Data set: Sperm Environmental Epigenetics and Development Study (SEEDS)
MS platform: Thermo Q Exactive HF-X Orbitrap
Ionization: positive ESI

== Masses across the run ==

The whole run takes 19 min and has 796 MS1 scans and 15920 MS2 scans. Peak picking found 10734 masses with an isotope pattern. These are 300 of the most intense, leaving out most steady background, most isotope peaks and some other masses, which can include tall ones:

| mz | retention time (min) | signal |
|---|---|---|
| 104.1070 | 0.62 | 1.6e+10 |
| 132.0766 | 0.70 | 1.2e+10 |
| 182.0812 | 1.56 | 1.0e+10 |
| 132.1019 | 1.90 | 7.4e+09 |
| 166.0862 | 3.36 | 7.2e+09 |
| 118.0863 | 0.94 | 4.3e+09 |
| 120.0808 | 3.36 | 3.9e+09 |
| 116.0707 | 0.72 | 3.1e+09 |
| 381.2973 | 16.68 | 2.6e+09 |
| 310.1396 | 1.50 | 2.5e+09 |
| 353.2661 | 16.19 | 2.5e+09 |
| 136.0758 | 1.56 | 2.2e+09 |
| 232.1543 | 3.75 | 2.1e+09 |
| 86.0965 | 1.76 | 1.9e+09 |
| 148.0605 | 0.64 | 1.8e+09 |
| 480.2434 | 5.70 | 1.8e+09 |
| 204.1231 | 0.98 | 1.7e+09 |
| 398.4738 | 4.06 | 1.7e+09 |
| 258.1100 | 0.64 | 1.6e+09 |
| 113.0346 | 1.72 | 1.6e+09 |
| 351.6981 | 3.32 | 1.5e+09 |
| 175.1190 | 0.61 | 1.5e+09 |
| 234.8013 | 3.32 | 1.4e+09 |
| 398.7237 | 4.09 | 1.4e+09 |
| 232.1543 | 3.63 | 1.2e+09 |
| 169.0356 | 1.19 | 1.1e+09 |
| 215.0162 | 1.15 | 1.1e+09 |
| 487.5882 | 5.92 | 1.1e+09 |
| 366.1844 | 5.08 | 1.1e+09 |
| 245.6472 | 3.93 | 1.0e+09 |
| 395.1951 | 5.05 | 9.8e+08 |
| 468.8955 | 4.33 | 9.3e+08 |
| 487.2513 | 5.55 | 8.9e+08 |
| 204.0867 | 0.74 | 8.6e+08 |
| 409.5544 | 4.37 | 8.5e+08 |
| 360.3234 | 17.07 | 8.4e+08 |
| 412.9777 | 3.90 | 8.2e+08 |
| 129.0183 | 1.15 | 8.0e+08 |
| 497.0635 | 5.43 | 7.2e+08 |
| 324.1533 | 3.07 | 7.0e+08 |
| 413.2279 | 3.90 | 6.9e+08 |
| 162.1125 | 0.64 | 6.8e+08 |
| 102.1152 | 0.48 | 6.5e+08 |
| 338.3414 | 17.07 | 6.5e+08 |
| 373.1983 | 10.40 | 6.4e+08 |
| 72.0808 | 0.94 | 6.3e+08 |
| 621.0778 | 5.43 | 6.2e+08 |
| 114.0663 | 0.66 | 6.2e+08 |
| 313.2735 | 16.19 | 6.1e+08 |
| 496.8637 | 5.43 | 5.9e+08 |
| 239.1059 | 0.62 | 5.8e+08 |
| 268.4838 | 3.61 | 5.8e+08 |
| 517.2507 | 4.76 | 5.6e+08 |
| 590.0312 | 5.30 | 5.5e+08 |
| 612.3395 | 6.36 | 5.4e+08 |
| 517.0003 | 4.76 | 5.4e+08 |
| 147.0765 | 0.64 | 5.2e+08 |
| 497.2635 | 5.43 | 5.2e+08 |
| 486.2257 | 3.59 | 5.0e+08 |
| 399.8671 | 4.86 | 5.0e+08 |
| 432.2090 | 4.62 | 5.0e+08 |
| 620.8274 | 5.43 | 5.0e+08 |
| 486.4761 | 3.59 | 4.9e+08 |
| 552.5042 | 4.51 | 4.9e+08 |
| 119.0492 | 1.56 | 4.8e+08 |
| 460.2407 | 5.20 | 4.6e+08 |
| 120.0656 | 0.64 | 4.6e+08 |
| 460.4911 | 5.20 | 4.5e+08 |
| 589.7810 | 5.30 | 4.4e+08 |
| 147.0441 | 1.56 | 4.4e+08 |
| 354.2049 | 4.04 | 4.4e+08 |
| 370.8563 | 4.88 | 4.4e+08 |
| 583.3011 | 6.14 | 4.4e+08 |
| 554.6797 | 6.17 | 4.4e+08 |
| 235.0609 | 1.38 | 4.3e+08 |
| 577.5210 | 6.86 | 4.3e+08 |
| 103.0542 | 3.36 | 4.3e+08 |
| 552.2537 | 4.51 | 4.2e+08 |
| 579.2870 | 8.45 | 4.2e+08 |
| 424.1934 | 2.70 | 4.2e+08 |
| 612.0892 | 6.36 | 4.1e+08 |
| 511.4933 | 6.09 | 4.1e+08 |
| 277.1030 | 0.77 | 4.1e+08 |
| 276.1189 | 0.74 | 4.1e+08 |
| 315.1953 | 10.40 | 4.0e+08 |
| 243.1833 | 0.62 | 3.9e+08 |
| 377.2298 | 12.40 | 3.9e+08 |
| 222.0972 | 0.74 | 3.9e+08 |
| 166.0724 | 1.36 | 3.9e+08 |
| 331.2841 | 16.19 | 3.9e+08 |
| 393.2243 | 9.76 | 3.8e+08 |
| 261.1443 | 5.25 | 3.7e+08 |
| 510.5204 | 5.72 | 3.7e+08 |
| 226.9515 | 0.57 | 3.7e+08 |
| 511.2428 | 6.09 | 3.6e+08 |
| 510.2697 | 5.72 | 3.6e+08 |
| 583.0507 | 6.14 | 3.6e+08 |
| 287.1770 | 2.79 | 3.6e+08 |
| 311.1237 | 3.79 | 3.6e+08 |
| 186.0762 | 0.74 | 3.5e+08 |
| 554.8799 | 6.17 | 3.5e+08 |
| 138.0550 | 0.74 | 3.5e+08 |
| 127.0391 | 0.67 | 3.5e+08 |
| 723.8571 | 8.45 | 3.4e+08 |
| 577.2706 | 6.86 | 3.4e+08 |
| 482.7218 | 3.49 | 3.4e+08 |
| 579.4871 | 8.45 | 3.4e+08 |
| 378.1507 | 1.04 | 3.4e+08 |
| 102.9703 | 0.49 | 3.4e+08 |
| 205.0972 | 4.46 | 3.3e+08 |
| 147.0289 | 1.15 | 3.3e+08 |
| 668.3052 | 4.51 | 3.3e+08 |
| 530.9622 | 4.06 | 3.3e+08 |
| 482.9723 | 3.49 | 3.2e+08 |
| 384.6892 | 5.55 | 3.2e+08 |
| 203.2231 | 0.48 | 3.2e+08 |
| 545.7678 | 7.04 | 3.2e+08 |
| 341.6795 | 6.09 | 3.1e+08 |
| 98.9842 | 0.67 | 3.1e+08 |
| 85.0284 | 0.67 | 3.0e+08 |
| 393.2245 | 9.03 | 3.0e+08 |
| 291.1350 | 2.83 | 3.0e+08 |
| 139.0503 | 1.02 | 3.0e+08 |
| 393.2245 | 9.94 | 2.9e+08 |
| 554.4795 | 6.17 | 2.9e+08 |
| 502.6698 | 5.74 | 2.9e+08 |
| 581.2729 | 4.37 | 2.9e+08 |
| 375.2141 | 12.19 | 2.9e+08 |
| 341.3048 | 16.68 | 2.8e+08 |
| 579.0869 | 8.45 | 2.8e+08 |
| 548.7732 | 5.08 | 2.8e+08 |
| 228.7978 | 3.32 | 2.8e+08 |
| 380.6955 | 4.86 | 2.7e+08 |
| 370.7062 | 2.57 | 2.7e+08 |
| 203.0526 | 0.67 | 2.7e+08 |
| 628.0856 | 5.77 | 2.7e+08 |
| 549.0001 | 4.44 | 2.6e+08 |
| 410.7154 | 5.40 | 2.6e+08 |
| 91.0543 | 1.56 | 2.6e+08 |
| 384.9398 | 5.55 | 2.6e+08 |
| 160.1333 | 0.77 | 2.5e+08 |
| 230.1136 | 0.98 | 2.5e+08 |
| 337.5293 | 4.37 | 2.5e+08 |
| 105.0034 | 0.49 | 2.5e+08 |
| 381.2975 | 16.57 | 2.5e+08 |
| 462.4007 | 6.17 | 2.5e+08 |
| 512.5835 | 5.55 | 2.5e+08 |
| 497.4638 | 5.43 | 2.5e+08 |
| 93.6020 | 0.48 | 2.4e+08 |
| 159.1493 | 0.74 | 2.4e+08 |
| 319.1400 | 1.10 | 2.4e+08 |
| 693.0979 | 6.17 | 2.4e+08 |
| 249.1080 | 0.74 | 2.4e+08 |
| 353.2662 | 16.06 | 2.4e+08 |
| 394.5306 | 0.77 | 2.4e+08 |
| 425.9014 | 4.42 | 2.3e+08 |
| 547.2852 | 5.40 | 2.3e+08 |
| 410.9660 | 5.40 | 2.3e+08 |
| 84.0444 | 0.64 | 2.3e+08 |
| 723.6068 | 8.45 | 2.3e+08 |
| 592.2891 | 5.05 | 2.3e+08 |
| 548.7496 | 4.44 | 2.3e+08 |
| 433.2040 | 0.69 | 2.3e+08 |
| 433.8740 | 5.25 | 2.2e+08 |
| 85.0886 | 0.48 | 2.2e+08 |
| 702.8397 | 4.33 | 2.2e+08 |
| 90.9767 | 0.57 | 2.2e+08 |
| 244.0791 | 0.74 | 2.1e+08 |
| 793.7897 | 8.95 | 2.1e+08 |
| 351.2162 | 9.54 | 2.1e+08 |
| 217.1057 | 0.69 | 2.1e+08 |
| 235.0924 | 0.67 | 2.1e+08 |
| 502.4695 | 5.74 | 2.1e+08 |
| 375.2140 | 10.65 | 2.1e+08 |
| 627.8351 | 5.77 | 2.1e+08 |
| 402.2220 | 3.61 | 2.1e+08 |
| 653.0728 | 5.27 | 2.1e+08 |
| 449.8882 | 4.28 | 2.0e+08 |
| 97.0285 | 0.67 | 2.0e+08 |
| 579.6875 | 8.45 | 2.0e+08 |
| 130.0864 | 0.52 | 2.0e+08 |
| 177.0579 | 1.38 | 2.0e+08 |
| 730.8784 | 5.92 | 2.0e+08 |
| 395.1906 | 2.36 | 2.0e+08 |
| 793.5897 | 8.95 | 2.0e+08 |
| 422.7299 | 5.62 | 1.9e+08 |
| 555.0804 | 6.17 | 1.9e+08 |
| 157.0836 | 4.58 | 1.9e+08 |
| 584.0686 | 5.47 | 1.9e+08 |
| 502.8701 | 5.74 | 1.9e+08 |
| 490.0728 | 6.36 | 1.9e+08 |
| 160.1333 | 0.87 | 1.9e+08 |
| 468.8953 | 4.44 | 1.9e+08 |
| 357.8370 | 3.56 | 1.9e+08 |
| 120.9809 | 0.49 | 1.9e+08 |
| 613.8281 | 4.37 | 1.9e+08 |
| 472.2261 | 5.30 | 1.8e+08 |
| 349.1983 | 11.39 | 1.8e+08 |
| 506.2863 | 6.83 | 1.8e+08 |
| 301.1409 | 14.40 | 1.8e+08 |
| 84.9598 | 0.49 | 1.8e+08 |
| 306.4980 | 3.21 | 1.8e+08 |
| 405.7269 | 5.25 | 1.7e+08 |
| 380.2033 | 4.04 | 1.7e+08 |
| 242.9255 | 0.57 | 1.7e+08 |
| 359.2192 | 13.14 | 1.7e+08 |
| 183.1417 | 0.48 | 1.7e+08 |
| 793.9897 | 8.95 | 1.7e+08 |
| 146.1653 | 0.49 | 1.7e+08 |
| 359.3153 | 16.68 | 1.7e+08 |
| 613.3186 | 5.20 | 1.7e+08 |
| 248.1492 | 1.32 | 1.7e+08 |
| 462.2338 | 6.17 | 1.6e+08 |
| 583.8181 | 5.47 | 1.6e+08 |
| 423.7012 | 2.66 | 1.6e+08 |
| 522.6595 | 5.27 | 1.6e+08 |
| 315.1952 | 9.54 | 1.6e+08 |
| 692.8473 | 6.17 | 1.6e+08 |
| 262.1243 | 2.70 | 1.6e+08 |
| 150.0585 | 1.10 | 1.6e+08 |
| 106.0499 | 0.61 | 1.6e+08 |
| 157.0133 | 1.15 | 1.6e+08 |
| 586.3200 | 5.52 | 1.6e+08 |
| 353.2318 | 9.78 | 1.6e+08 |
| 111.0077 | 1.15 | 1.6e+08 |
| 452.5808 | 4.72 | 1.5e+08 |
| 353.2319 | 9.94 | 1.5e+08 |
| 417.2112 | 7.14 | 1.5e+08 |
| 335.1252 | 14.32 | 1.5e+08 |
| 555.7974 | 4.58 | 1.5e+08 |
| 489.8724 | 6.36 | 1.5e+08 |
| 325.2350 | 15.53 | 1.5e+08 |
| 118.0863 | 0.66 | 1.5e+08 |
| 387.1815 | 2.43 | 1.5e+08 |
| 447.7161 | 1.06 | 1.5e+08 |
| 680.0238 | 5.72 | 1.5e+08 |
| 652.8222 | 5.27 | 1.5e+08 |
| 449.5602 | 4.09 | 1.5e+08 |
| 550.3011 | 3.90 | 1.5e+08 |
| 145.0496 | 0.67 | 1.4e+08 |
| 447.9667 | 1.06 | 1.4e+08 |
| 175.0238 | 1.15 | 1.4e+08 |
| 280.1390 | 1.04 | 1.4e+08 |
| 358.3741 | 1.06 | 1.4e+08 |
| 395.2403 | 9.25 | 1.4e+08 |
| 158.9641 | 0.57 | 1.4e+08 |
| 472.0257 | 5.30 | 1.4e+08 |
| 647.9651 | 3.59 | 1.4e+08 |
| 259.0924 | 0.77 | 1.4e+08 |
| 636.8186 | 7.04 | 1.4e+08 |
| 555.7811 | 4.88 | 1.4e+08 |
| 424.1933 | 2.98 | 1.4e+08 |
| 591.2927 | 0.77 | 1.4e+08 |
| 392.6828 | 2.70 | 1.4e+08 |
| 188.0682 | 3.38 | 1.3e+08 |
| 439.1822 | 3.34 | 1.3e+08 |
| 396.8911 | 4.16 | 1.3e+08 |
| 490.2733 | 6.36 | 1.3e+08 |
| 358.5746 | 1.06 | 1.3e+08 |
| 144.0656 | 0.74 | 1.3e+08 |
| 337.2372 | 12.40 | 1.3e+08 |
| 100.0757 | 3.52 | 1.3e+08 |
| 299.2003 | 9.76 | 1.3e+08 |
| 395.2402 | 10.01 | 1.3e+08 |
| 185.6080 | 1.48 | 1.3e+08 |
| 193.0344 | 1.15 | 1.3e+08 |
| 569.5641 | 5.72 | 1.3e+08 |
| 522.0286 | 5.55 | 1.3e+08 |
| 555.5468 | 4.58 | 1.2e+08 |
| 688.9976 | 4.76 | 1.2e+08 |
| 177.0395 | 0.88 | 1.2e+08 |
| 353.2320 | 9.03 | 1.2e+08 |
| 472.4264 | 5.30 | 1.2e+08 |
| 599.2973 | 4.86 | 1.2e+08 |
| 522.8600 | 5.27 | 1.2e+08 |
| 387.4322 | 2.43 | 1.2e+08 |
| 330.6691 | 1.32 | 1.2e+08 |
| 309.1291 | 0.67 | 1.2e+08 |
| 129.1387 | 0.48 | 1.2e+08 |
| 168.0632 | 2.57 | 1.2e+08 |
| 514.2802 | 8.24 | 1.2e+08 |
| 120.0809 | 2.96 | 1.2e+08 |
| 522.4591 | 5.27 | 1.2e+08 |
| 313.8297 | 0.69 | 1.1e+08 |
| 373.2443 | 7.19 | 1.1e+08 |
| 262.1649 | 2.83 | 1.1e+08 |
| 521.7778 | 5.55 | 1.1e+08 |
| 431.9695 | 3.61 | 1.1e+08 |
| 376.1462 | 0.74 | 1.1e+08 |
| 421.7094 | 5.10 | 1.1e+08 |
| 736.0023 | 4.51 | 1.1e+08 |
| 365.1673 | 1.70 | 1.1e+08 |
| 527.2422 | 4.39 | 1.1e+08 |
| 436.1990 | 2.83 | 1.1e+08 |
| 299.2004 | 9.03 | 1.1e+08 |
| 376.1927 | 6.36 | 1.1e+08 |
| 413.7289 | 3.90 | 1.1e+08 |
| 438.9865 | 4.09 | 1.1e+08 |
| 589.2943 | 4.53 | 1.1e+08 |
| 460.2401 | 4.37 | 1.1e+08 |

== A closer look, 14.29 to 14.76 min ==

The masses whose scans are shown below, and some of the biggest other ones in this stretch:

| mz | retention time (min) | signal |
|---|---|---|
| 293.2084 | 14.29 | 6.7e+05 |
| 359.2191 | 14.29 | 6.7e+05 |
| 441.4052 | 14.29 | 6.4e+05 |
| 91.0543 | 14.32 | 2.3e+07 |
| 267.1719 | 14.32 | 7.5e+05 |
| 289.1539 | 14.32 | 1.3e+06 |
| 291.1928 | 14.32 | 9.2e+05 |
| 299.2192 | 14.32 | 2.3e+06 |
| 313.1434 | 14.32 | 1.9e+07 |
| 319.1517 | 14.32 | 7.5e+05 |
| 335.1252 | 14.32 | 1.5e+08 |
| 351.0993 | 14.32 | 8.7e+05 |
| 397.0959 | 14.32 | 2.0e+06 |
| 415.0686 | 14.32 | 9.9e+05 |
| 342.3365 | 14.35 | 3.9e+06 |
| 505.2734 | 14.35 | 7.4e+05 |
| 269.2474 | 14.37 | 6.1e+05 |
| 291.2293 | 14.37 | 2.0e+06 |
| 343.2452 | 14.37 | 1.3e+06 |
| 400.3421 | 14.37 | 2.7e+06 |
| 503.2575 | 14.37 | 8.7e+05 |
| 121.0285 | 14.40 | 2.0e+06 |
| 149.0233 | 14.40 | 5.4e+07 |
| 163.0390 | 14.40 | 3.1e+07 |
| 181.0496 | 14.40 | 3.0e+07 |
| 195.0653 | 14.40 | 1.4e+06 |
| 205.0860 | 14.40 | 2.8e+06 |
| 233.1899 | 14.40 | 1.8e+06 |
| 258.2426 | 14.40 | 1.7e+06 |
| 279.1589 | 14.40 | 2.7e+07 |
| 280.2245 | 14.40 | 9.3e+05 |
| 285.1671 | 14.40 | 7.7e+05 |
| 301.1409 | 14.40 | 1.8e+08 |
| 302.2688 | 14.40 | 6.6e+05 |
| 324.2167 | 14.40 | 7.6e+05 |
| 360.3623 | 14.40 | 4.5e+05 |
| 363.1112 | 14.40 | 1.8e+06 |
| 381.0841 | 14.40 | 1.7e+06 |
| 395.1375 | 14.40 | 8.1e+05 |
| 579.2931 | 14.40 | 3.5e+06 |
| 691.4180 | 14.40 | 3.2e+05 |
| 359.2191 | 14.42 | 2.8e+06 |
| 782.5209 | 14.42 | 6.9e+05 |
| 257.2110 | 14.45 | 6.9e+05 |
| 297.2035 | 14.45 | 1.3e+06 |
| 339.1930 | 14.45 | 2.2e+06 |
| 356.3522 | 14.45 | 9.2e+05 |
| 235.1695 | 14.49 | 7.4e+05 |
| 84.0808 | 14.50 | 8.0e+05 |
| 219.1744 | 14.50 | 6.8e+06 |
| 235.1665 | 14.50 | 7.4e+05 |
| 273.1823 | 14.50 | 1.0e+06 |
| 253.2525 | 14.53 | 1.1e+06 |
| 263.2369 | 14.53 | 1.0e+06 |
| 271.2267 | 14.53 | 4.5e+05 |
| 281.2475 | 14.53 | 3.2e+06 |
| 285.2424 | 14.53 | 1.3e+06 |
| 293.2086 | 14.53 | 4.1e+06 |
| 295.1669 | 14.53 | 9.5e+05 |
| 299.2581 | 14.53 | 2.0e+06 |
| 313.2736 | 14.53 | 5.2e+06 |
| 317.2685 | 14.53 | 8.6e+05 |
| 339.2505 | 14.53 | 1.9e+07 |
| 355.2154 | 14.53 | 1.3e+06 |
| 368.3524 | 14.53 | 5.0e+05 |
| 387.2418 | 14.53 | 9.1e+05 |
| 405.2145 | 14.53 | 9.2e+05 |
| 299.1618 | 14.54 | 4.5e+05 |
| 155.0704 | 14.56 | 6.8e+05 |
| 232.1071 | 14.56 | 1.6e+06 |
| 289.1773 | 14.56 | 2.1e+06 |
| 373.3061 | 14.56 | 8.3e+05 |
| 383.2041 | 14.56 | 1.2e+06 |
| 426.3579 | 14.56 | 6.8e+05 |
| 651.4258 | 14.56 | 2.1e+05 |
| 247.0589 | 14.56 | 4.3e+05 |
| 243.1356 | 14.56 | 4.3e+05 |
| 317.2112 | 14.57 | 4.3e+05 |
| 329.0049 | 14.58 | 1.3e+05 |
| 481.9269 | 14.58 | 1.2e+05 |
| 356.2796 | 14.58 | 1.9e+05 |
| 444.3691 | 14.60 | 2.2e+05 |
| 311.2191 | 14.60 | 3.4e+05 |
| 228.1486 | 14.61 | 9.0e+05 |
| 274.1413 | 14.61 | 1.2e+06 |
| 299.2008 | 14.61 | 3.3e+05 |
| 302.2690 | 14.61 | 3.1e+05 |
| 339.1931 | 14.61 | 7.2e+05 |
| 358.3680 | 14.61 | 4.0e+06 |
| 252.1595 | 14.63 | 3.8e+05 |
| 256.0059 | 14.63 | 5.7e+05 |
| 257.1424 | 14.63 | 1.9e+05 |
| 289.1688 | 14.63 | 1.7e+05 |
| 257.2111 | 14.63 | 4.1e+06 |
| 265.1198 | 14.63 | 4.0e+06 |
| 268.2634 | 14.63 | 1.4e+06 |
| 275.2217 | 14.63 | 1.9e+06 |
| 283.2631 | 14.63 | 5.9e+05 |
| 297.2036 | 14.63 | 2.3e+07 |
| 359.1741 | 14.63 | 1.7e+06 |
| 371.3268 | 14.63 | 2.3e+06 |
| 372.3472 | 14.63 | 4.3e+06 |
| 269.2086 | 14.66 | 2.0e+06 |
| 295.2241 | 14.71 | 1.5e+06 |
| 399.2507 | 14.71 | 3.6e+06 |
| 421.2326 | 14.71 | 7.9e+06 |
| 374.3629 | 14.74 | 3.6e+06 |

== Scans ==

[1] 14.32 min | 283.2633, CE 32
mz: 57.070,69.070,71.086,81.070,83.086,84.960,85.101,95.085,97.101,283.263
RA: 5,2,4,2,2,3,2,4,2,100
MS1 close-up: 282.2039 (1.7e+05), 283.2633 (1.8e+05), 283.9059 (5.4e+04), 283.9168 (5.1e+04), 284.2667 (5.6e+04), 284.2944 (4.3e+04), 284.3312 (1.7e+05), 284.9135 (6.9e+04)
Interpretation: Composition C18H35O2+; not identified further. Estimated probability 1.00.
Peaks:
57.070 C4H9+
69.070 C5H9+
71.086 C5H11+
81.070 C6H9+
83.086 C6H11+
85.101 C6H13+
95.085 C7H11+
97.101 C7H13+
283.263 C18H35O2+ precursor

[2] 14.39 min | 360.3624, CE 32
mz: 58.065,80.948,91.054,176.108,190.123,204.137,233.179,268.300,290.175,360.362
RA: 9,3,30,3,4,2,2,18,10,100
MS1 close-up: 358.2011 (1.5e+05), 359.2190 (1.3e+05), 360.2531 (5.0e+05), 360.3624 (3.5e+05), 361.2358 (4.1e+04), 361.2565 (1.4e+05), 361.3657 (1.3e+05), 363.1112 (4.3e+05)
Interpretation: Fragments with one fitting formula: 91.054 C7H7+, 58.065 C3H8N+. Often a marker: 91.054 (benzyl or tropylium); isomers are possible. No confident formula. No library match. The spectrum may be mixed.

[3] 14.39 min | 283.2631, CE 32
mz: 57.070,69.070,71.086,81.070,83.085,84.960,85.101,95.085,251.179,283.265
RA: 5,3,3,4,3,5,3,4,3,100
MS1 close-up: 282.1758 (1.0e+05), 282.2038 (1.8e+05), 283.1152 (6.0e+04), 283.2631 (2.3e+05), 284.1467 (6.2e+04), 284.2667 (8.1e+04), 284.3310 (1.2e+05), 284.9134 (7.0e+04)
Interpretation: Composition C18H35O2+; not identified further. Estimated probability 1.00. Class: Fatty Acyls.
Peaks:
57.070 C4H9+
69.070 C5H9+
71.086 C5H11+
81.070 C6H9+
83.085 C6H11+
85.101 C6H13+
95.085 C7H11+
283.265 C18H35O2+ precursor

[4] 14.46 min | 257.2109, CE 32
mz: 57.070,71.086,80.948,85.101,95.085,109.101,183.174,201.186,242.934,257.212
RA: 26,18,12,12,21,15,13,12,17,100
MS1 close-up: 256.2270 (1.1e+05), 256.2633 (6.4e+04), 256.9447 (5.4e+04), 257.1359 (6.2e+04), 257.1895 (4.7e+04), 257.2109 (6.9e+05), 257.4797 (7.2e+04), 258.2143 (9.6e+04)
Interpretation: Composition C15H29O3+; not identified further. Estimated probability 1.00.
Peaks:
57.070 C4H9+
71.086 C5H11+
85.101 C6H13+
95.085 C7H11+
109.101 C8H13+
183.174 C12H23O+
201.186 C12H25O2+
257.212 C15H29O3+ precursor

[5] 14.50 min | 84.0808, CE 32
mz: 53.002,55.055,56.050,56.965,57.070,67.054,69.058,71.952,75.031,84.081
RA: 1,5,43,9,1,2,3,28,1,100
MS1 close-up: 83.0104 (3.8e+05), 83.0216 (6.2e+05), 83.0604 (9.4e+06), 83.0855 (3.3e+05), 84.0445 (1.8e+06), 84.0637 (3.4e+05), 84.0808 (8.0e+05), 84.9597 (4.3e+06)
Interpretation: Composition C5H10N+; not identified further. Estimated probability 1.00.
Chance of each structure:
Prolinol, OCC1CCCN1 as [M+H-H2O]+, p=0.19
piperidin-3-ol, OC1CCCNC1 as [M+H-H2O]+, p=0.10
Tetrahydropyridine, C1=CNCCC1 as [M+H]+, p=0.05
something else, p=0.66
Peaks:
55.055 C4H7+
56.050 C3H6N+
67.054 C5H7+
84.081 C5H10N+ precursor

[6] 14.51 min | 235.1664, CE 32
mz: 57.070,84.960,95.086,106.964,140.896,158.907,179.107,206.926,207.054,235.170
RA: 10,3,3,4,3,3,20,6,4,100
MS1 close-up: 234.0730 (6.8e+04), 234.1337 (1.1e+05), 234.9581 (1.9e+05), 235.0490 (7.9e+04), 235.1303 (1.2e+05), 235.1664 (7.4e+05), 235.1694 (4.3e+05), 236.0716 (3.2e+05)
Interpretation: Composition C15H23O2+; not identified further. Estimated probability 0.92.
Chance of each structure for C15H22O2 [M+H]+:
3,5-Ditert-butyl-4-hydroxybenzaldehyde, CC(C)(C)c1cc(C=O)cc(C(C)(C)C)c1O, p=0.07
3,5-Di-tert-butylsalicylaldehyde, CC(C)(C)c1cc(C=O)c(O)c(C(C)(C)C)c1, p=0.04
something else, p=0.89
Peaks:
57.070 C4H9+
95.086 C7H11+
179.107 C11H15O2+
235.170 C15H23O2+ precursor

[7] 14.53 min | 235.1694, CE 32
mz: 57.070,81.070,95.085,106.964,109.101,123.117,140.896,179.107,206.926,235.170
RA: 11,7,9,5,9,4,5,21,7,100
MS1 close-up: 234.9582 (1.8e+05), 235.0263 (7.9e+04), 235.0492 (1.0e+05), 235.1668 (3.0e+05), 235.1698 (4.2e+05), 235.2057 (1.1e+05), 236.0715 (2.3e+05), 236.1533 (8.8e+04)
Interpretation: Composition C15H23O2+; not identified further. Estimated probability 0.99.
Peaks:
57.070 C4H9+
81.070 C6H9+
95.085 C7H11+
109.101 C8H13+
123.117 C9H15+
179.107 C11H15O2+
235.170 C15H23O2+ precursor

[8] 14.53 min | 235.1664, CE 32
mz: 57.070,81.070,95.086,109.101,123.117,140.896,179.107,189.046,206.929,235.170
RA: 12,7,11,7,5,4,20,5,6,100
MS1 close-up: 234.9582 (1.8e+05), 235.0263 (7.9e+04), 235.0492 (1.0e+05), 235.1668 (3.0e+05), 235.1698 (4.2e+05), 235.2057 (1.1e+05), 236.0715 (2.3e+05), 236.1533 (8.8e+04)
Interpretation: Composition C15H23O2+; not identified further. Estimated probability 0.92.
Chance of each structure for C15H22O2 [M+H]+:
3,5-Ditert-butyl-4-hydroxybenzaldehyde, CC(C)(C)c1cc(C=O)cc(C(C)(C)C)c1O, p=0.07
3,5-Di-tert-butylsalicylaldehyde, CC(C)(C)c1cc(C=O)c(O)c(C(C)(C)C)c1, p=0.04
something else, p=0.89
Peaks:
57.070 C4H9+
81.070 C6H9+
95.086 C7H11+
109.101 C8H13+
123.117 C9H15+
179.107 C11H15O2+
235.170 C15H23O2+ precursor

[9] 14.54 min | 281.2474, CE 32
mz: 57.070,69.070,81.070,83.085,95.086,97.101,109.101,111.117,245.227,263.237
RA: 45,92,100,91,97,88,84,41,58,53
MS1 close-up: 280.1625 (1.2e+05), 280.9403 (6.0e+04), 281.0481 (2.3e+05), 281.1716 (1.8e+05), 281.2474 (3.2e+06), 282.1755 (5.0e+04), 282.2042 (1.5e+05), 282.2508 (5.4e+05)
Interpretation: Composition C18H33O2+; not identified further. Estimated probability 1.00. Class: Fatty Acyls.
Peaks:
57.070 C4H9+
69.070 C5H9+
81.070 C6H9+
83.085 C6H11+
95.086 C7H11+
97.101 C7H13+
109.101 C8H13+
111.117 C8H15+
245.227 C18H29+
263.237 C18H31O+

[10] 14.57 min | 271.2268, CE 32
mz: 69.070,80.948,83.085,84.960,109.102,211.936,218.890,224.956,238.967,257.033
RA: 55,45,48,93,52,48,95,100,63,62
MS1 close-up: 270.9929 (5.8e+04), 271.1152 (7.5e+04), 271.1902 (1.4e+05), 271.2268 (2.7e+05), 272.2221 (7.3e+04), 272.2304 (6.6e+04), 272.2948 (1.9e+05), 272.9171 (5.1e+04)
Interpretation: Tentative composition C16H31O3+. A better scan would help confirm this. The spectrum may be mixed.

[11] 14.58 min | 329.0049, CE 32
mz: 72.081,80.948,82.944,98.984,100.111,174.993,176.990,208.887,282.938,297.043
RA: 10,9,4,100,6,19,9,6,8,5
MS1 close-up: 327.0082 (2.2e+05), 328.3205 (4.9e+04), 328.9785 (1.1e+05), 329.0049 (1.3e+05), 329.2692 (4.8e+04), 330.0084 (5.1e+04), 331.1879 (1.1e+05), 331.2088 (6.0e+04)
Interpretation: Likely inorganic or metal-containing ion. Estimated probability 0.80. The spectrum may be mixed.

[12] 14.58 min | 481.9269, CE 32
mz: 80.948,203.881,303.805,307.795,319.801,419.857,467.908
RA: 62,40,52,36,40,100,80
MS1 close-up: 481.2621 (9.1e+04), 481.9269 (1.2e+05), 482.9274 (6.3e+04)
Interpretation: Likely inorganic or metal-containing ion. Estimated probability 0.65.

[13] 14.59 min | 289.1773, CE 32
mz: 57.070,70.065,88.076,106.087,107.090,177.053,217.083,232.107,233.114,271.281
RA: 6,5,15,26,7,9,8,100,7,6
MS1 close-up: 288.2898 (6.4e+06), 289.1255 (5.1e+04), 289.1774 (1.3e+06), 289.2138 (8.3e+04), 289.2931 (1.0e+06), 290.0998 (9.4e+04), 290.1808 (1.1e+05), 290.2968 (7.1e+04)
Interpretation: Fragments with one fitting formula: 106.087 C4H12NO2+, 88.076 C4H10NO+, 70.065 C4H8N+, 57.070 C4H9+. No confident formula. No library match.

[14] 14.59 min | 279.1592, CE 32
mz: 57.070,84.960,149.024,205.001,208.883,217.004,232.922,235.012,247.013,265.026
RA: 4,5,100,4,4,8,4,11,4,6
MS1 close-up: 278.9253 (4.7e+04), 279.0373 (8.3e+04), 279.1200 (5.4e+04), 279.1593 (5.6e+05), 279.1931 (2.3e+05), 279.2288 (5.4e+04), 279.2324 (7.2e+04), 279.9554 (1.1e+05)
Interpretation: Likely formula C16H22O4 ([M+H]+, ion C16H23O4+). Estimated probability 0.90. Class: Benzene and substituted derivatives.
Chance of each structure for C16H22O4 [M+H]+:
Dibutyl phthalate, CCCCOC(=O)c1ccccc1C(=O)OCCCC, p=0.35
Diisobutyl phthalate, CC(C)COC(=O)c1ccccc1C(=O)OCC(C)C, p=0.09
Octyl hydrogen phthalate, CCCCCCCCOC(=O)c1ccccc1C(=O)O, p=0.05
Butyl isobutyl phthalate, CCCCOC(=O)c1ccccc1C(=O)OCC(C)C, p=0.04
something else, p=0.47
Peaks:
57.070 C4H9+
149.024 C8H5O3+

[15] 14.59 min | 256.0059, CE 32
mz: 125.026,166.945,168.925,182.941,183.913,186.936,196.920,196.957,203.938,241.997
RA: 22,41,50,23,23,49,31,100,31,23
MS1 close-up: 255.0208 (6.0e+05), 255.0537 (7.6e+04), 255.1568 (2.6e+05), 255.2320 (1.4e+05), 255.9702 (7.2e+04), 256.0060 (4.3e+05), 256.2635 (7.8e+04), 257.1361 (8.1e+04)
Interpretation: Likely inorganic or metal-containing ion. Estimated probability 0.80.

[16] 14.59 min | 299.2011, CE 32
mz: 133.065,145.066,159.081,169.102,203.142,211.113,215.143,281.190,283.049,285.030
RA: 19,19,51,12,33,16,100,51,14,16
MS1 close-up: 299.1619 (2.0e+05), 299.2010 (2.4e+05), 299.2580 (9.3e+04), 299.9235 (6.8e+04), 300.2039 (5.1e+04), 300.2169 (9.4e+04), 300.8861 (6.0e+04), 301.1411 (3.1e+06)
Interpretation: Precursor loses H2O to 281.190. Ranked ion formulas (unconfirmed): C20H27O2+ 0.88. Under C20H27O2+: assigned product ions: 281.190 C20H25O+, 215.143 C15H19O+, 169.102 C13H13+, 159.081 C11H11O+, 133.065 C9H9O+. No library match. The spectrum may be mixed.

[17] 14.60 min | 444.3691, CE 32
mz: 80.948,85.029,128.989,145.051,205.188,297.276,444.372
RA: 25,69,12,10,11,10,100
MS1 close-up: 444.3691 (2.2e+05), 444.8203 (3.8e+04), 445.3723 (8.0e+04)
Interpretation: Fragments with one fitting formula: 145.051 C7H5N4+, 85.029 C4H5O2+. No confident formula. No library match.

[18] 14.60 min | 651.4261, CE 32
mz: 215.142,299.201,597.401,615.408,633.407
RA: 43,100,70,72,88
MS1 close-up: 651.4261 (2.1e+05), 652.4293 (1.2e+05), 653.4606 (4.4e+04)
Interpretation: Tentative composition C40H59O7+.

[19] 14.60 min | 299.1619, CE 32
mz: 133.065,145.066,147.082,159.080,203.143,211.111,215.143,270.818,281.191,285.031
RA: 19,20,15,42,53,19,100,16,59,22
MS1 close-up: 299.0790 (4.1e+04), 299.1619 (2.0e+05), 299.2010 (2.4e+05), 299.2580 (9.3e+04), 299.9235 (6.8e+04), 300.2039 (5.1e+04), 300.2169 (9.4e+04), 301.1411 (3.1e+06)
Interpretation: Tentative composition C12H28O6P+. A better scan would help confirm this. The spectrum may be mixed.

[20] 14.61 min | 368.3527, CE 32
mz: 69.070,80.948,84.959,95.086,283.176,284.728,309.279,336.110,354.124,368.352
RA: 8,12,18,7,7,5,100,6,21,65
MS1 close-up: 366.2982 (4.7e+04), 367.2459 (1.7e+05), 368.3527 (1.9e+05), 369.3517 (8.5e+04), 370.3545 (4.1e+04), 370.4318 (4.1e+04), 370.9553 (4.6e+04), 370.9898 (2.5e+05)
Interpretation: Likely formula C23H46NO2 ([M]+, ion C23H46NO2+). Estimated probability 0.92.
Peaks:
69.070 C5H9+
95.086 C7H11+
309.279 C20H37O2+
368.352 C23H46NO2+ precursor

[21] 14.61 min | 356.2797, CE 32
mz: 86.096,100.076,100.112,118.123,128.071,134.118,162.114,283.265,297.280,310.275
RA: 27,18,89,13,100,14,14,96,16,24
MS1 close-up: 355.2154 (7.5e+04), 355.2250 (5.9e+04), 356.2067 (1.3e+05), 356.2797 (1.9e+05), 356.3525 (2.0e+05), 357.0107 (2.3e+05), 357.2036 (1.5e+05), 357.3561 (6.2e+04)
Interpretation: Tentatively 1-(3-dodecoxy-3-oxopropyl)pyrrolidine-2-carboxylic acid, CCCCCCCCCCCCOC(=O)CCN1CCCC1C(=O)O or a related isomer (C20H37NO4, [M+H]+). Estimated probability 0.60. The spectrum may be mixed.
Peaks:
86.096 C5H12N+
100.076 C5H10NO+
100.112 C6H14N+
118.123 C6H16NO+
128.071 C6H10NO2+
134.118 C6H16NO2+
297.280 C19H37O2+
310.275 C19H36NO2+

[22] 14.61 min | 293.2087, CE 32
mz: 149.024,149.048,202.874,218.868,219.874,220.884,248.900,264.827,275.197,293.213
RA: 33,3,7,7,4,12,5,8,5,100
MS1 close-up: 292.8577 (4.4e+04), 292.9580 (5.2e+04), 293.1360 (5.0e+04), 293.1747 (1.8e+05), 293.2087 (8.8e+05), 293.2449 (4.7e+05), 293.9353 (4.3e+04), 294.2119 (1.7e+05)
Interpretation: Likely inorganic or metal-containing ion. A better scan would help confirm this. Estimated probability 0.78.

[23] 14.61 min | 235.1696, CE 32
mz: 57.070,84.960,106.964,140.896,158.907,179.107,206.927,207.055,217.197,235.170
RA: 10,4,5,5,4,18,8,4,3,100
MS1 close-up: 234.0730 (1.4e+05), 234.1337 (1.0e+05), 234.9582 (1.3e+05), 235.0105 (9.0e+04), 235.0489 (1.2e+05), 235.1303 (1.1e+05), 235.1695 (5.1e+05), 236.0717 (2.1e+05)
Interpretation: Tentative composition C15H23O2+. The spectrum may be mixed.

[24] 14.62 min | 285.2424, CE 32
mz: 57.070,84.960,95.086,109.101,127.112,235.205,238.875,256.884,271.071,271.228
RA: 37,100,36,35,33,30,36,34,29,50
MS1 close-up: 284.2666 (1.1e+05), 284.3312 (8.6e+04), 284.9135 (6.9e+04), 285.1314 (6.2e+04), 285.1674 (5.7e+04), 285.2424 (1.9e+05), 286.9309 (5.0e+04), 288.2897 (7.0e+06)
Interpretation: Likely formula C17H32O3 ([M+H]+, ion C17H33O3+). Estimated probability 0.86. The spectrum may be mixed.
Peaks:
57.070 C4H9+
95.086 C7H11+
109.101 C8H13+
127.112 C8H15O+
271.228 C16H31O3+

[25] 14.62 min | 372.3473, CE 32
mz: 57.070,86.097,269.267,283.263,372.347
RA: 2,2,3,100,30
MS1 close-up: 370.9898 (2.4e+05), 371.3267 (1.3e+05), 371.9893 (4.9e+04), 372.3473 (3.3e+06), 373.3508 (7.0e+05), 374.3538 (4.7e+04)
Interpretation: [M]+ of C22H46NO3; probably 2-hexadecanoyloxyethyl-(2-hydroxyethyl)-dimethylazanium, CCCCCCCCCCCCCCCC(=O)OCC[N+](C)(C)CCO or a near isomer. Estimated probability 0.72. Class: Organonitrogen compounds.
Peaks:
283.263 C18H35O2+
372.347 C22H46NO3+ precursor

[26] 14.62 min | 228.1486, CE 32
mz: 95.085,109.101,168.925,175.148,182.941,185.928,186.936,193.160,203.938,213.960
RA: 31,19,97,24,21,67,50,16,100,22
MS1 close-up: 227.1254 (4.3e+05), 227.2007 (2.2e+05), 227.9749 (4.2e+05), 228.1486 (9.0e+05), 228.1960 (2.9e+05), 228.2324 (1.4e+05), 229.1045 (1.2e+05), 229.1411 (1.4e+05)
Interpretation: Fragments with one fitting formula: 109.101 C8H13+, 95.085 C7H11+. No confident formula. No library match. The spectrum may be mixed.

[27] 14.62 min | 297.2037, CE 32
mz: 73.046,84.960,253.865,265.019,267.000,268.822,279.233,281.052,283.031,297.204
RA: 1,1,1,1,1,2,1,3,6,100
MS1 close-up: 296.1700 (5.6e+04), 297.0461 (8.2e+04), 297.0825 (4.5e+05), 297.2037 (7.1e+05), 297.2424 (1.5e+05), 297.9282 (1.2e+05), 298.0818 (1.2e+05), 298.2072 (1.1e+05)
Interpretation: Likely siloxane background ion. A better scan would help confirm this. Estimated probability 0.93. The spectrum may be mixed.

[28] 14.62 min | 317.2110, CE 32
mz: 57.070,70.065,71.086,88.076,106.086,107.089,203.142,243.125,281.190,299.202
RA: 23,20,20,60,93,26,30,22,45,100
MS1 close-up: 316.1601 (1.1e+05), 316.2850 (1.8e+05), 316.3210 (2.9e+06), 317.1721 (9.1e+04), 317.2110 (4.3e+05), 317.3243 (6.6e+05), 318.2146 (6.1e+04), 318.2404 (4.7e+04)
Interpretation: Precursor loses 2 H2O to 281.190. Fragments with one fitting formula: 106.086 C4H12NO2+, 88.076 C4H10NO+, 71.086 C5H11+, 70.065 C4H8N+, 57.070 C4H9+. Often a marker: 70.065 (proline immonium); isomers are possible. No confident formula. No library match. The spectrum may be mixed.

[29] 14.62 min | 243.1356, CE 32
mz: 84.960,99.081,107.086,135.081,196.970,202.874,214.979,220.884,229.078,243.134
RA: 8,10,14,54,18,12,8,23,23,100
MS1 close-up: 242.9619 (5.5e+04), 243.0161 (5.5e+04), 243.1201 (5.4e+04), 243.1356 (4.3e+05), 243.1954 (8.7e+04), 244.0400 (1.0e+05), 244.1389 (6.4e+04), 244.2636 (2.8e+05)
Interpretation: Fragments with one fitting formula: 135.081 C9H11O+, 107.086 C8H11+, 99.081 C6H11O+. No confident formula. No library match.

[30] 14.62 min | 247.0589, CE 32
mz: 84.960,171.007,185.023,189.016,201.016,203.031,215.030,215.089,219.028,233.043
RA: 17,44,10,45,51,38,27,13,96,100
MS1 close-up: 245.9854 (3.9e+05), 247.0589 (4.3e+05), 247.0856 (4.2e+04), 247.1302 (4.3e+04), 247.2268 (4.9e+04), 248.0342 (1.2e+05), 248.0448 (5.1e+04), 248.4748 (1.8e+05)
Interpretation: Precursor loses C2H4 to 219.028. No confident formula. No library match.

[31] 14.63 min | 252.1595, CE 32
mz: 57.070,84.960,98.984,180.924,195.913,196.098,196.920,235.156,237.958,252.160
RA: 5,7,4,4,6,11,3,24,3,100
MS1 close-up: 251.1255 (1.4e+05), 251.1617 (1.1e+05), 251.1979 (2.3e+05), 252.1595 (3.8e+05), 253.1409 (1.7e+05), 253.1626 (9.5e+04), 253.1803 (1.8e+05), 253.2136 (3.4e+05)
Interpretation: [M+H]+ of C14H21NO3; best candidate, uncertain: 2,6-Di-tert-butyl-4-nitrophenol, CC(C)(C)c1cc([N+](=O)[O-])cc(C(C)(C)C)c1O.

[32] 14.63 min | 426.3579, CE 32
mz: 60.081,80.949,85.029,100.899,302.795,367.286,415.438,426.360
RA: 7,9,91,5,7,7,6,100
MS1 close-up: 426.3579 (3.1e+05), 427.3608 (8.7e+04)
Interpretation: acylcarnitine; CAR 18:1; C25H47NO4; [M+H]+.
Peaks:
60.081 C3H10N+
85.029 C4H5O2+
367.286 C22H39O4+
426.360 C25H48NO4+ precursor

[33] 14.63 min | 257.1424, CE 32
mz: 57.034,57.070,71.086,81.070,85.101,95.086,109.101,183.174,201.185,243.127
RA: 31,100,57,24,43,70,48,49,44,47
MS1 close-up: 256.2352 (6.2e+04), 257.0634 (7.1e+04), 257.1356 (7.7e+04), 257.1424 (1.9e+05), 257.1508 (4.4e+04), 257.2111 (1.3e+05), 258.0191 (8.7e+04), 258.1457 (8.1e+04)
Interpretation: Fragments with one fitting formula: 109.101 C8H13+, 95.086 C7H11+, 85.101 C6H13+, 81.070 C6H9+, 71.086 C5H11+, 57.070 C4H9+, 57.034 C3H5O+. No confident formula. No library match. The spectrum may be mixed.

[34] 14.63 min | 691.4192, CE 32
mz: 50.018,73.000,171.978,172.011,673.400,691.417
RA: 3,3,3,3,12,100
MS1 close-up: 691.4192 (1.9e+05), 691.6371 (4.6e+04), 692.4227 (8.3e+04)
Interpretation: Tentative composition C40H60NaO8+. A better scan would help confirm this.

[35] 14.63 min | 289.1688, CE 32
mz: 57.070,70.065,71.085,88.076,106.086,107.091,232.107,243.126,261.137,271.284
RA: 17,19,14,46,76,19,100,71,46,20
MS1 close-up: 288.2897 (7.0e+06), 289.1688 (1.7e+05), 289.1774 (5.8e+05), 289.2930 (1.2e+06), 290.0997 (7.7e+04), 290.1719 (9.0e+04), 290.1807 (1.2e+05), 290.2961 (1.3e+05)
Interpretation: Precursor loses C2H4 to 261.137, C2H6O to 243.126. Fragments with one fitting formula: 106.086 C4H12NO2+, 88.076 C4H10NO+, 71.085 C5H11+, 70.065 C4H8N+, 57.070 C4H9+. Often a marker: 70.065 (proline immonium); isomers are possible. No confident formula. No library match. The spectrum may be mixed.

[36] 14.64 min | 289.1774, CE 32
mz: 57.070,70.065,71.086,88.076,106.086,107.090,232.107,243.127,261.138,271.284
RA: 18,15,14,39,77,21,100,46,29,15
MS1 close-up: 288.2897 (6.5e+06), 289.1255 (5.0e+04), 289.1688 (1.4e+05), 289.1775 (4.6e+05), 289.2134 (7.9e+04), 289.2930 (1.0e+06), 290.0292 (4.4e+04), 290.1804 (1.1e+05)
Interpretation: Fragments with one fitting formula: 106.086 C4H12NO2+, 88.076 C4H10NO+, 71.086 C5H11+, 70.065 C4H8N+, 57.070 C4H9+. Often a marker: 70.065 (proline immonium); isomers are possible. No confident formula. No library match. The spectrum may be mixed.

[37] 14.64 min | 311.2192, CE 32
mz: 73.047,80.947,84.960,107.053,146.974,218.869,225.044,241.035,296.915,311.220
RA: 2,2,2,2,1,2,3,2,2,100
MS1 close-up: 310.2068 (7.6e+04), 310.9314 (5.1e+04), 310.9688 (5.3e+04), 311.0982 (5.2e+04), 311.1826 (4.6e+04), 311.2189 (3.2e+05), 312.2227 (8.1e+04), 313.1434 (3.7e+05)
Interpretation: Tentative composition C16H32NaO4+. A better scan would help confirm this.

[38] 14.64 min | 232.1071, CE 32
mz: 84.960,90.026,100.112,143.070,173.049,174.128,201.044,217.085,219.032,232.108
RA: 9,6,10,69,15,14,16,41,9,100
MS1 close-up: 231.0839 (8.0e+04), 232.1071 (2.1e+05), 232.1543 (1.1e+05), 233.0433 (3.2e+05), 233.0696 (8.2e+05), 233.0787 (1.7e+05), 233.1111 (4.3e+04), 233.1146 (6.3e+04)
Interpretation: Fragments with one fitting formula: 100.112 C6H14N+. No confident formula. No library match.

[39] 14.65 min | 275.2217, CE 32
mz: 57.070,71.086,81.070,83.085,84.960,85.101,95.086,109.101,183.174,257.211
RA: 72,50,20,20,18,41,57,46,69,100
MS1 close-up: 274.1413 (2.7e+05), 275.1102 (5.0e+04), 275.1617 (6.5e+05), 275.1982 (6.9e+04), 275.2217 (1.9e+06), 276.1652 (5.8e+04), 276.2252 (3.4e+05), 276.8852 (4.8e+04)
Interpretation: [M+H]+ of MG 12:0, C15H30O4. Estimated probability 0.92.
Peaks:
57.070 C4H9+
71.086 C5H11+
81.070 C6H9+
83.085 C6H11+
85.101 C6H13+
95.086 C7H11+
109.101 C8H13+
183.174 C12H23O+
257.211 C15H29O3+

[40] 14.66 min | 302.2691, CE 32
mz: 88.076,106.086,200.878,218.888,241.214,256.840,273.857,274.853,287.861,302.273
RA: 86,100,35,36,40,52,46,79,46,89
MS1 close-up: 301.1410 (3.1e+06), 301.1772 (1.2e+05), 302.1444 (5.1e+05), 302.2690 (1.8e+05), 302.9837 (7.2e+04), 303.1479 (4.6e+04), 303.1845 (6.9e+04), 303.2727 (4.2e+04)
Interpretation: Composition C17H36NO3+; not identified further. A better scan would help confirm this. The spectrum may be mixed.

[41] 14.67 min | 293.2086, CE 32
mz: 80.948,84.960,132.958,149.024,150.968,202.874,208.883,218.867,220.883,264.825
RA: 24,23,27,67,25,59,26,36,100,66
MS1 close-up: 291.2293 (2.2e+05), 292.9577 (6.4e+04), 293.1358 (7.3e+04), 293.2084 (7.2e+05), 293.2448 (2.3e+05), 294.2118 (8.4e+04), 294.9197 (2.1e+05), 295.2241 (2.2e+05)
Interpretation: Likely inorganic or metal-containing ion. Estimated probability 0.80.

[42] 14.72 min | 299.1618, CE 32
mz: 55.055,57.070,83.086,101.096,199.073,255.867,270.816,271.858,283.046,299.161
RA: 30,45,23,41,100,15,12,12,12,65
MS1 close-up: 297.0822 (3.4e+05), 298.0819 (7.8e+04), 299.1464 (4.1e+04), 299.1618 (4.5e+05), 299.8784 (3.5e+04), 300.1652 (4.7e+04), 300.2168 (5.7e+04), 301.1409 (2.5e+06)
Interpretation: Formula C12H27O6P, ion [M+H]+. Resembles Bis(2-butoxyethyl) hydrogen phosphate (CCCCOCCOP(=O)(O)OCCOCCCC) but not peak for peak; possibly an isomer.
Peaks:
55.055 C4H7+
57.070 C4H9+
83.086 C6H11+
101.096 C6H13O+
199.073 C6H16O5P+
299.161 C12H28O6P+ precursor

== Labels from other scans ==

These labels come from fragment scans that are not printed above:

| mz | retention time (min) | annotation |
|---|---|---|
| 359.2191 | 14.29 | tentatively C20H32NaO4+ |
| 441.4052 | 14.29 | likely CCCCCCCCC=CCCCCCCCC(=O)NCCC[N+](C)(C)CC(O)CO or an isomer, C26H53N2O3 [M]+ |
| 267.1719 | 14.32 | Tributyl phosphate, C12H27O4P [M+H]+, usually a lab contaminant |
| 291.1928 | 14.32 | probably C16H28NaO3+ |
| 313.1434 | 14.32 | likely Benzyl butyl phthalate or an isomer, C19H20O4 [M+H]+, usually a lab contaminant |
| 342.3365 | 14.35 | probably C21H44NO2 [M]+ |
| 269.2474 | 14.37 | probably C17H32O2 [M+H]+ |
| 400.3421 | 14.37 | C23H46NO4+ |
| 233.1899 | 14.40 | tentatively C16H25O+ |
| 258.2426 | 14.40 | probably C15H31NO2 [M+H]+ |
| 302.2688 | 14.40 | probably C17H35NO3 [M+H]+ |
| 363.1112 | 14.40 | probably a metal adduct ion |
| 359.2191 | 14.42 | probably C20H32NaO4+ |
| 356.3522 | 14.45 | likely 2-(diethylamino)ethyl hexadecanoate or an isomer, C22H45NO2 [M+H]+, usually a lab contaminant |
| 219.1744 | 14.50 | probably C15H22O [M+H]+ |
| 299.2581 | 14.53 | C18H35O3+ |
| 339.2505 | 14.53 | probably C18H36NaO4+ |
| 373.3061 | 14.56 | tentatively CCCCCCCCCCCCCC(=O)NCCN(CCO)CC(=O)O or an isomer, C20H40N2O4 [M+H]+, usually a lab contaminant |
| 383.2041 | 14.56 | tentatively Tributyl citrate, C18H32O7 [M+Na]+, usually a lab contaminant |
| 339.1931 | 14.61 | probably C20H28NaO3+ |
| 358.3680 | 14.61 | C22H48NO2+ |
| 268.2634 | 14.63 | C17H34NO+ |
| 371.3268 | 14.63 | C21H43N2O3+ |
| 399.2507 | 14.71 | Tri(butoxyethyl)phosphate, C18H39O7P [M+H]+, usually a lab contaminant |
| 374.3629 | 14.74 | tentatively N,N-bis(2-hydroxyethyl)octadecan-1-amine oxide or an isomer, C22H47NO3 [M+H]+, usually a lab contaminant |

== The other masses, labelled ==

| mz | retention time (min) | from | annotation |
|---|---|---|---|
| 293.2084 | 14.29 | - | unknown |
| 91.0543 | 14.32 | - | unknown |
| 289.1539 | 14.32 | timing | probably [M+Na]+ of the molecule that gives 267.1719 (Tributyl phosphate), usually a lab contaminant |
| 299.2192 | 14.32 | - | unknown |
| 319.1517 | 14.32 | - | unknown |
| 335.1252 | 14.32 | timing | probably [M+Na]+ of the molecule that gives 313.1434 (likely Benzyl butyl phthalate or an isomer), usually a lab contaminant |
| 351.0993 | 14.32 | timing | probably [M+K]+ of the molecule that gives 313.1434 (likely Benzyl butyl phthalate or an isomer), usually a lab contaminant |
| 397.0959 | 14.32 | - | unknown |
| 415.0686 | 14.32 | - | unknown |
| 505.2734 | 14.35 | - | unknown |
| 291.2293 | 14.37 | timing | probably [M+Na]+ of the molecule that gives 269.2474 (C17H32O2) |
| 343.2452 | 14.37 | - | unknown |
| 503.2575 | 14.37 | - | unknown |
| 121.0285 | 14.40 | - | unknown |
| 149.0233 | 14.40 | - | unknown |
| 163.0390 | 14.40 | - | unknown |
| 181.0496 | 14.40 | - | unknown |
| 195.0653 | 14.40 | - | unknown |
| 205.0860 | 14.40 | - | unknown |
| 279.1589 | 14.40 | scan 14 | probably C16H22O4 [M+H]+ |
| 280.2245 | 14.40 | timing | probably [M+Na]+ of the molecule that gives 258.2426 (C15H31NO2) |
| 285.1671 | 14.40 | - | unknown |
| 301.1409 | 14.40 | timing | probably [M+Na]+ of the molecule that gives 279.1589 (C16H22O4) |
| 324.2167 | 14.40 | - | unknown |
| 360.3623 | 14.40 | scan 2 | unknown |
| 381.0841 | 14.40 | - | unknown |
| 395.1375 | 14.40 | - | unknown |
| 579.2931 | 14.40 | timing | probably [2M+Na]+ of the molecule that gives 279.1589 (C16H22O4) |
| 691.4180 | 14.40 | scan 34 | tentatively C40H60NaO8+ |
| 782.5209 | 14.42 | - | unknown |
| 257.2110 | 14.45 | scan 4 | C15H29O3+ |
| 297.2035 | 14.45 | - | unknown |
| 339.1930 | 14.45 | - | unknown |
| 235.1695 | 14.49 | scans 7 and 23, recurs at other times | C15H23O2+ (perhaps background, or a peak's tail) |
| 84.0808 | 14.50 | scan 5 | C5H10N+ |
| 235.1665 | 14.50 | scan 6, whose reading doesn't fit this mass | unknown |
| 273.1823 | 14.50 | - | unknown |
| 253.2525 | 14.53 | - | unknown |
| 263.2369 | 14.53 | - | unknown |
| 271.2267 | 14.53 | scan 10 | tentatively C16H31O3+ (the spectrum may be mixed) |
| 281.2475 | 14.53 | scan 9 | C18H33O2+ |
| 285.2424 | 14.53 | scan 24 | probably C17H32O3 [M+H]+ (the spectrum may be mixed) |
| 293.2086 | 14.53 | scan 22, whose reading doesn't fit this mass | unknown |
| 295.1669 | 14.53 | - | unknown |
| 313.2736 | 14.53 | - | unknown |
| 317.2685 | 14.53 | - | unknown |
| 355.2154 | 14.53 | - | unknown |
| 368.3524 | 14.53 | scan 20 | probably C23H46NO2 [M]+ |
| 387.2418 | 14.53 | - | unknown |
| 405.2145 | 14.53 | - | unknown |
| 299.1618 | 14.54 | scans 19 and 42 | tentatively Bis(2-butoxyethyl) hydrogen phosphate or an isomer, C12H27O6P [M+H]+, usually a lab contaminant |
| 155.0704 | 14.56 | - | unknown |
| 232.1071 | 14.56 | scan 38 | unknown |
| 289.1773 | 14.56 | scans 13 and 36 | unknown |
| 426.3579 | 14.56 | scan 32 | CAR 18:1, C25H47NO4 [M+H]+ |
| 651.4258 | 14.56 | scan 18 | tentatively C40H59O7+ |
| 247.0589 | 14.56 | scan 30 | unknown |
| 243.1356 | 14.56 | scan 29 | unknown |
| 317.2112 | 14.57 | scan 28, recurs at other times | unknown (perhaps background, or a peak's tail) |
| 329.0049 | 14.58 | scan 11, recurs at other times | probably an inorganic or metal-containing ion (perhaps background, or a peak's tail) |
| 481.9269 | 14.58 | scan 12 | probably an inorganic or metal-containing ion |
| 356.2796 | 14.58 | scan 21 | tentatively 1-(3-dodecoxy-3-oxopropyl)pyrrolidine-2-carboxylic acid or an isomer, C20H37NO4 [M+H]+ (the spectrum may be mixed), usually a lab contaminant |
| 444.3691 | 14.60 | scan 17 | unknown |
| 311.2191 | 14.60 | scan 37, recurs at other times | tentatively C16H32NaO4+ (perhaps background, or a peak's tail) |
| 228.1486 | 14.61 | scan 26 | unknown |
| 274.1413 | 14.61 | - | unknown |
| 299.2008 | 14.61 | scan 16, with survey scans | probably an isotope peak of 297.2036 |
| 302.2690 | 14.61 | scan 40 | probably C17H36NO3+ (the spectrum may be mixed) |
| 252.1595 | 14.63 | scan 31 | tentatively 2,6-Di-tert-butyl-4-nitrophenol, C14H21NO3 [M+H]+, usually a lab contaminant |
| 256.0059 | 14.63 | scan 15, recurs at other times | probably an inorganic or metal-containing ion (perhaps background, or a peak's tail) |
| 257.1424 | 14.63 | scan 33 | unknown |
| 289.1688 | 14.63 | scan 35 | unknown |
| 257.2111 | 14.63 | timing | probably [M+H-H2O]+ of the molecule that gives 275.2217 (MG 12:0) |
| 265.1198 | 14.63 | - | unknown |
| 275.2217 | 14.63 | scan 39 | MG 12:0, C15H30O4 [M+H]+ |
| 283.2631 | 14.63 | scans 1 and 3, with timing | C18H35O2+, probably an in-source fragment of the molecule that gives 372.3472 (C22H46NO3) |
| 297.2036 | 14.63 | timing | probably [M+Na]+ of the molecule that gives 275.2217 (MG 12:0) |
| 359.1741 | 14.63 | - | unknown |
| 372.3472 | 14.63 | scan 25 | likely 2-hexadecanoyloxyethyl-(2-hydroxyethyl)-dimethylazanium or an isomer, C22H46NO3 [M]+ |
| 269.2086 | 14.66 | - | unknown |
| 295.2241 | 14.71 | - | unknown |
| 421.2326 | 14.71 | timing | probably [M+Na]+ of the molecule that gives 399.2507 (Tri(butoxyethyl)phosphate), usually a lab contaminant |

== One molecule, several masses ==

- At 14.32 min, 3 masses probably come from one molecule, likely Benzyl butyl phthalate or an isomer (C19H20O4), usually a lab contaminant: 313.1434 [M+H]+, 335.1252 [M+Na]+ and 351.0993 [M+K]+.
- At 14.32 min, 2 masses probably come from one molecule, Tributyl phosphate (C12H27O4P), usually a lab contaminant: 267.1719 [M+H]+ and 289.1539 [M+Na]+.
- At 14.37 min, 2 masses probably come from one molecule, C17H32O2: 269.2474 [M+H]+ and 291.2293 [M+Na]+.
- At 14.40 min, 3 masses probably come from one molecule, C16H22O4: 279.1589 [M+H]+, 301.1409 [M+Na]+ and 579.2931 [2M+Na]+.
- At 14.40 min, 2 masses probably come from one molecule, C15H31NO2: 258.2426 [M+H]+ and 280.2245 [M+Na]+.
- At 14.63 min, 2 masses probably come from one molecule, likely 2-hexadecanoyloxyethyl-(2-hydroxyethyl)-dimethylazanium or an isomer (C22H46NO3): 372.3472 [M]+ and 283.2631 fragment.
- At 14.63 min, 3 masses probably come from one molecule, MG 12:0 (C15H30O4): 275.2217 [M+H]+, 297.2036 [M+Na]+ and 257.2111 [M+H-H2O]+.
- At 14.71 min, 2 masses probably come from one molecule, Tri(butoxyethyl)phosphate (C18H39O7P), usually a lab contaminant: 399.2507 [M+H]+ and 421.2326 [M+Na]+.